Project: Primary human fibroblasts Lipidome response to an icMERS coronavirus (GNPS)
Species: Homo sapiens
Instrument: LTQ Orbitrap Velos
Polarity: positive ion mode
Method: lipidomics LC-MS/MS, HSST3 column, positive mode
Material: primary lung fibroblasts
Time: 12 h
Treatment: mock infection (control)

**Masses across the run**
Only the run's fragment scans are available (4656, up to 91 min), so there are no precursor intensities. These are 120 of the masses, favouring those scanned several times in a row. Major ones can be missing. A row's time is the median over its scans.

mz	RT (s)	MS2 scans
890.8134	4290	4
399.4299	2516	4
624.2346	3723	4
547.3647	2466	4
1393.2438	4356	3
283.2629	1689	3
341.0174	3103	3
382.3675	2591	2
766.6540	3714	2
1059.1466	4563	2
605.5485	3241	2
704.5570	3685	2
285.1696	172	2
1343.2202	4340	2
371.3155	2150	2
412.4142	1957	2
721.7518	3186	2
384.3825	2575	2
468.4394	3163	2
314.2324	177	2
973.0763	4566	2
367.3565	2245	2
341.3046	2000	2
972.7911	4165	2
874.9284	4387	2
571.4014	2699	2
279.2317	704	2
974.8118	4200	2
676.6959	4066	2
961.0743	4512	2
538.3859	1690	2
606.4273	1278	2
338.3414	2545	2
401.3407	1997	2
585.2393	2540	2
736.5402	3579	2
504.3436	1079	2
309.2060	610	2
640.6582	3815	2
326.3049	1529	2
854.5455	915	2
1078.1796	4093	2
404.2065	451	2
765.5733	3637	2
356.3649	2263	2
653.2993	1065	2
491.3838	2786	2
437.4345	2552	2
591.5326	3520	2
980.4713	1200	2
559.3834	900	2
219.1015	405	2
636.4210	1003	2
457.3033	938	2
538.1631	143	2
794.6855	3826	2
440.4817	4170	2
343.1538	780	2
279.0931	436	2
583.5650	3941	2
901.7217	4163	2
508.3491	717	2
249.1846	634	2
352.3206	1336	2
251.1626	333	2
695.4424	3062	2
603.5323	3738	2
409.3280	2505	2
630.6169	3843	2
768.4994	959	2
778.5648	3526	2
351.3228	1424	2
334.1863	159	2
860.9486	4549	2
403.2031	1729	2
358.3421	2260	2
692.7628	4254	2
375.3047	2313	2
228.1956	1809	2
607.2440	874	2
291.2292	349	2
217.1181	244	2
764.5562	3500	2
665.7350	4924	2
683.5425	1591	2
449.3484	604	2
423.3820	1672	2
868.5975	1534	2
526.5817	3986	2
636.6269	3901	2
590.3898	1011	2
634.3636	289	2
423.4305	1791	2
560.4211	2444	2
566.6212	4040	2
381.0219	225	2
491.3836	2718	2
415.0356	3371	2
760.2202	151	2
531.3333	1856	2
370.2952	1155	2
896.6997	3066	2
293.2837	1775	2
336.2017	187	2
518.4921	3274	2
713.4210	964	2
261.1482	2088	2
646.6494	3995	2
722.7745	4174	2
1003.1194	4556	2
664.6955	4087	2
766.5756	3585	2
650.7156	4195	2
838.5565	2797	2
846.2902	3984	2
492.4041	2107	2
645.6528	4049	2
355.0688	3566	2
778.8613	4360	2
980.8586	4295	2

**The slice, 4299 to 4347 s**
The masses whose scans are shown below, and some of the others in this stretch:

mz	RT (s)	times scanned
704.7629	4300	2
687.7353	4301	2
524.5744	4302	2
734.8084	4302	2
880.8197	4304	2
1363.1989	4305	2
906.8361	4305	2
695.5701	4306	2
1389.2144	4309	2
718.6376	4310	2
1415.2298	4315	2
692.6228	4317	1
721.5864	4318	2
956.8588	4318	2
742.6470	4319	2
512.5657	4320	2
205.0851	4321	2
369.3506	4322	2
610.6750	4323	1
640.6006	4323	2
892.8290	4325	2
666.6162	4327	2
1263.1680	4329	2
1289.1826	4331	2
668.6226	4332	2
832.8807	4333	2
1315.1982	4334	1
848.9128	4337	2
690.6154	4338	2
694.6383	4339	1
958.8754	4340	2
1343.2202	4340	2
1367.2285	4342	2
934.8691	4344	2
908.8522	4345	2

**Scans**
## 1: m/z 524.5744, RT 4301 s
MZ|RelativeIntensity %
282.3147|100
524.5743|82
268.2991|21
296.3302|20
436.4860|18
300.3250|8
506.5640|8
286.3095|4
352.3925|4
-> Ion C35H74NO+, likely [M]+ of C35H74NO; structure open. Estimated probability 0.76.
Peak assignments: 524.5743: precursor; 506.5640: C35H72N+ loss of H2O; 436.4860: C30H62N+ loss of C5H12O; 300.3250: C19H42NO+; 296.3302: C20H42N+; 286.3095: C18H40NO+; 282.3147: C19H40N+; 268.2991: C18H38N+

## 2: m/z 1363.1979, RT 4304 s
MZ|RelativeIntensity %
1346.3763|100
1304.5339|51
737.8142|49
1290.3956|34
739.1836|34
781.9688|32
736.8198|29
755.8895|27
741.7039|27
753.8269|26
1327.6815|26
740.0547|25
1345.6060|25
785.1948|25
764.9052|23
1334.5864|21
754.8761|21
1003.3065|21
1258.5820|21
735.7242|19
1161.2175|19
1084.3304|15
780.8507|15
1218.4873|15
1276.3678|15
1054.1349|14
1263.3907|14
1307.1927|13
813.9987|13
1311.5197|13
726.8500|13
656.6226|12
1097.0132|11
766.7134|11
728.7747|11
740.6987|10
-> The ion is C94H156NO4+. Another ion of the same compound would help confirm this. Some main peaks are unassigned, so the spectrum may be mixed.

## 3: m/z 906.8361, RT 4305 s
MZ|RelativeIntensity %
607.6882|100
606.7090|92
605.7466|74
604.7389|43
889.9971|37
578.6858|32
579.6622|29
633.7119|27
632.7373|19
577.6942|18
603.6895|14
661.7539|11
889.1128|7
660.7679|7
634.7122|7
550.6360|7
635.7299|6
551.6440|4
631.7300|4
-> Tentative composition C57H110NO6+. What was isolated is the M+2 isotope of that ion.

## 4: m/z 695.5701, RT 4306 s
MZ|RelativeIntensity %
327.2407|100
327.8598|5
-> The ion is C47H76NaO2+. This scan alone may not settle the call. Some main peaks are unassigned, so the spectrum may be mixed.

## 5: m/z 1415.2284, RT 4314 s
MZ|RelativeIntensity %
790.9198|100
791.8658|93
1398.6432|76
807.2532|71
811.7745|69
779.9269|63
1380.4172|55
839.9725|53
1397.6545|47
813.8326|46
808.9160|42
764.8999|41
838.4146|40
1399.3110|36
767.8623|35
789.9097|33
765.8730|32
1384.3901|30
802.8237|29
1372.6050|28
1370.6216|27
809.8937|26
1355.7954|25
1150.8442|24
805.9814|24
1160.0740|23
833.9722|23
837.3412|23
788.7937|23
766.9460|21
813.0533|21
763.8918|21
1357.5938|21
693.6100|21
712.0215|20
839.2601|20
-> Tentative composition C98H160NO4+. Another ion of the same compound would help confirm this. Some main peaks are unassigned, so the spectrum may be mixed.

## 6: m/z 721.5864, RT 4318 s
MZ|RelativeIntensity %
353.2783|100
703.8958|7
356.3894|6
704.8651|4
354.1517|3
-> A weak lead: CE 22:5, C49H78O2, [M+Na]+. This scan alone may not settle the call. Estimated probability 0.62.
Peak assignments: 353.2783: C23H38NaO+

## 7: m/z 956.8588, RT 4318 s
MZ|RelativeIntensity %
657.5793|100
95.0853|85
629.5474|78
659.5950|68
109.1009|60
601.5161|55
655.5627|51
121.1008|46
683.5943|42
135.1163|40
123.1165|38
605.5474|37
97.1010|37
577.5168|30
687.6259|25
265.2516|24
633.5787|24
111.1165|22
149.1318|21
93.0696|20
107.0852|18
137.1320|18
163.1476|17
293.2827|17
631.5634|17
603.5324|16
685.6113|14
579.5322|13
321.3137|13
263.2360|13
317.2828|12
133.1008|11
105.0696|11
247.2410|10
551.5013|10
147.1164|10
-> triacylglycerol; TG 58:4; C61H110O6; [M+NH4]+.
Peak assignments: 687.6259: C45H83O4+; 685.6113: C45H81O4+; 683.5943: C45H79O4+; 659.5950: C43H79O4+; 657.5793: C43H77O4+; 655.5627: C43H75O4+; 633.5787: C41H77O4+; 631.5634: C41H75O4+; 629.5474: C41H73O4+; 605.5474: C39H73O4+; 603.5324: C39H71O4+; 601.5161: C39H69O4+; 579.5322: C37H71O4+; 577.5168: C37H69O4+; 551.5013: C35H67O4+; 321.3137: C22H41O+; 317.2828: C22H37O+; 293.2827: C20H37O+; 265.2516: C18H33O+; 263.2360: C18H31O+; 247.2410: C18H31+; 163.1476: C12H19+; 149.1318: C11H17+; 147.1164: C11H15+; 137.1320: C10H17+; 135.1163: C10H15+; 133.1008: C10H13+; 123.1165: C9H15+; 121.1008: C9H13+; 111.1165: C8H15+; 109.1009: C8H13+; 107.0852: C8H11+; 105.0696: C8H9+; 97.1010: C7H13+; 95.0853: C7H11+; 93.0696: C7H9+

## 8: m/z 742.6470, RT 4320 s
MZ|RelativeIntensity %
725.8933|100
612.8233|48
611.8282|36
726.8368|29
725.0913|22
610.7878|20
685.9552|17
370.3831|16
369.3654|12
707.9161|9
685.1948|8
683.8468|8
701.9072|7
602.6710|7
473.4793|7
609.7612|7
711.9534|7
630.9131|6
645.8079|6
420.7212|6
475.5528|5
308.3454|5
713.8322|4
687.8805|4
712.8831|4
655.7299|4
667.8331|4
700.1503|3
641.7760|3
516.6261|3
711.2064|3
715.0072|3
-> Tentative composition C51H84NO2+. This scan alone may not settle the call.

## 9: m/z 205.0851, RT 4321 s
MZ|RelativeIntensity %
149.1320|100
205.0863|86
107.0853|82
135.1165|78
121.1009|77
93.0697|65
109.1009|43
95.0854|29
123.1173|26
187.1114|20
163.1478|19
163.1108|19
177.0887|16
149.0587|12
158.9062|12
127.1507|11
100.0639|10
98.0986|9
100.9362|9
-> The ion is C12H13O3+.

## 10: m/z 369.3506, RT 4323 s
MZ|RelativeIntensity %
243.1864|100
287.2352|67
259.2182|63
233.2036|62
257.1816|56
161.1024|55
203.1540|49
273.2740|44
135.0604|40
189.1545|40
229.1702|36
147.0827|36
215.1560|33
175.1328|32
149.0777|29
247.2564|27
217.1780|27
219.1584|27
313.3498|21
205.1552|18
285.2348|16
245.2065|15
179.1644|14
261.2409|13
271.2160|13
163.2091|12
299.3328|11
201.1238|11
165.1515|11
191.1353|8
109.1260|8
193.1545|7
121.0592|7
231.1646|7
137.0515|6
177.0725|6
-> The ion is C27H45+. This scan alone may not settle the call. Some main peaks are unassigned, so the spectrum may be mixed.

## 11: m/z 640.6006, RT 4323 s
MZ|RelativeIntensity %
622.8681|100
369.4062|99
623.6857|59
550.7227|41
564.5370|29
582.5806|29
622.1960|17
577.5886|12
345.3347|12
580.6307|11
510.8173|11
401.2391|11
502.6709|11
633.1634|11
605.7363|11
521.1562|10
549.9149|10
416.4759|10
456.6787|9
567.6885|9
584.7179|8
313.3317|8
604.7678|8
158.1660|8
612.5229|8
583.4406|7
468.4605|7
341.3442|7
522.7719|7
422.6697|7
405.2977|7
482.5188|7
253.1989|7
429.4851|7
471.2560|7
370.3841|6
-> Tentative composition C43H78NO2+. This scan alone may not settle the call.

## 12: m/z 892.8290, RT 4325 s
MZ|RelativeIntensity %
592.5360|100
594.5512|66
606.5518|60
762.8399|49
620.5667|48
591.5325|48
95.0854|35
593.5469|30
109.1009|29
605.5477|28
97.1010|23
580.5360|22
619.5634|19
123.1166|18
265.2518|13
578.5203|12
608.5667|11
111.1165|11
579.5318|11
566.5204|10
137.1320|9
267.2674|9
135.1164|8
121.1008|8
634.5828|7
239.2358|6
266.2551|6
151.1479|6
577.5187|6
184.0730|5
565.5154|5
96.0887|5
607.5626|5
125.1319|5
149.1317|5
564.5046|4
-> The ion is C56H110NO6+. Estimated probability 0.99. Class: Glycerolipids.
Peak assignments: 762.8399: C52H108NO+; 619.5634: C40H75O4+; 607.5626: C39H75O4+; 605.5477: C39H73O4+; 593.5469: C38H73O4+; 591.5325: C38H71O4+; 579.5318: C37H71O4+; 577.5187: C37H69O4+; 565.5154: C36H69O4+; 267.2674: C18H35O+; 265.2518: C18H33O+; 239.2358: C16H31O+; 151.1479: C11H19+; 149.1317: C11H17+; 137.1320: C10H17+; 135.1164: C10H15+; 125.1319: C9H17+; 123.1166: C9H15+; 121.1008: C9H13+; 111.1165: C8H15+; 109.1009: C8H13+; 97.1010: C7H13+; 95.0854: C7H11+

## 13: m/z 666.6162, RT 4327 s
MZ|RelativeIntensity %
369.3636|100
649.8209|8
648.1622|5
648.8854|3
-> Tentative composition C45H80NO2+. This scan alone may not settle the call.

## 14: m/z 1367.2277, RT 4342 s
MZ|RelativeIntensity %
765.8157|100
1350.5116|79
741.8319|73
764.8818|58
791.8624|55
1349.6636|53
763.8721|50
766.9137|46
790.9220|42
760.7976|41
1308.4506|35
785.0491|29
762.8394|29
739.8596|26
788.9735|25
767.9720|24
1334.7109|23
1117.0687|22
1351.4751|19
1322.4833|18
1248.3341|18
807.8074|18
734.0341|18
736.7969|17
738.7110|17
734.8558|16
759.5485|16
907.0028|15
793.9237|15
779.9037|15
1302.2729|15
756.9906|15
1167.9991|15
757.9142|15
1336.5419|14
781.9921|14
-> Tentative composition C94H160NO4+. Another ion of the same compound would help confirm this. Some main peaks are unassigned, so the spectrum may be mixed.

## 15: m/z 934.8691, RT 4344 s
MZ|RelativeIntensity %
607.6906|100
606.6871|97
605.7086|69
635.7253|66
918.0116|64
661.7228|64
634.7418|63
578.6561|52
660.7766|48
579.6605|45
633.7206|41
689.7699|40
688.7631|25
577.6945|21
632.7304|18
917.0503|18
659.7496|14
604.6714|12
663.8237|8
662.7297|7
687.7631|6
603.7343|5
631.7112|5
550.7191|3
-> Tentative composition C59H114NO6+. What was isolated is the M+2 isotope of that ion.

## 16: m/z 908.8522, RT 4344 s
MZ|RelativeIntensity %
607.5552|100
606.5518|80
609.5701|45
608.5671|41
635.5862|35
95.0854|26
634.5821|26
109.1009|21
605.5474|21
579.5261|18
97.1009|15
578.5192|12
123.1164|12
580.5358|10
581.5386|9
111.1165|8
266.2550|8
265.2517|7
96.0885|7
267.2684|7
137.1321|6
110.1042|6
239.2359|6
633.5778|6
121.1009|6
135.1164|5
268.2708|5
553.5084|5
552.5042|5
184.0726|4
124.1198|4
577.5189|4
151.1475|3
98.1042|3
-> Low-mass fragments fit 137.1321 C10H17+, 135.1164 C10H15+, 123.1164 C9H15+, 121.1009 C9H13+, 111.1165 C8H15+, 109.1009 C8H13+, 97.1009 C7H13+, 95.0854 C7H11+. No formula scored well. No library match.

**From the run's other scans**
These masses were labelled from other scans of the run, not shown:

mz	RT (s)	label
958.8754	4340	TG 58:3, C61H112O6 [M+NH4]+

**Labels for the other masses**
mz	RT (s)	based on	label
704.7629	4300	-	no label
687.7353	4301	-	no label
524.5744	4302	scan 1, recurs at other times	probably C35H74NO [M]+ (perhaps background, or a peak's tail)
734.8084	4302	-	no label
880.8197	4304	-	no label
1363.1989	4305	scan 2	probably C94H156NO4+ (the spectrum may be mixed)
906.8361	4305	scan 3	perhaps an isotope peak of C57H110NO6+
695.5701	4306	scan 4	probably C47H76NaO2+ (the spectrum may be mixed)
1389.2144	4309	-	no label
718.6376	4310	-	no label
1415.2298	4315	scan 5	tentatively C98H160NO4+ (the spectrum may be mixed)
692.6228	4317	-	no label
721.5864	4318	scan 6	tentatively CE 22:5, C49H78O2 [M+Na]+
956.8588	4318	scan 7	TG 58:4, C61H110O6 [M+NH4]+
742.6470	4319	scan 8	tentatively C51H84NO2+
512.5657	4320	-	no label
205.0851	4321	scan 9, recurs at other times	probably C12H13O3+ (perhaps background, or a peak's tail)
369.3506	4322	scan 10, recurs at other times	probably C27H45+ (the spectrum may be mixed) (perhaps background, or a peak's tail)
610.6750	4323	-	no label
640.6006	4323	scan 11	tentatively C43H78NO2+
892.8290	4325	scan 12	C56H110NO6+
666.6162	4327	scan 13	tentatively C45H80NO2+
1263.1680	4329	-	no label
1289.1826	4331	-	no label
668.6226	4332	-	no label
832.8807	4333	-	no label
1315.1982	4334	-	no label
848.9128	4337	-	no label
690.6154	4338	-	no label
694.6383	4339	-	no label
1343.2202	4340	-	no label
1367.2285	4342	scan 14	tentatively C94H160NO4+ (the spectrum may be mixed)
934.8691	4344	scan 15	perhaps an isotope peak of C59H114NO6+
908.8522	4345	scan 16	no label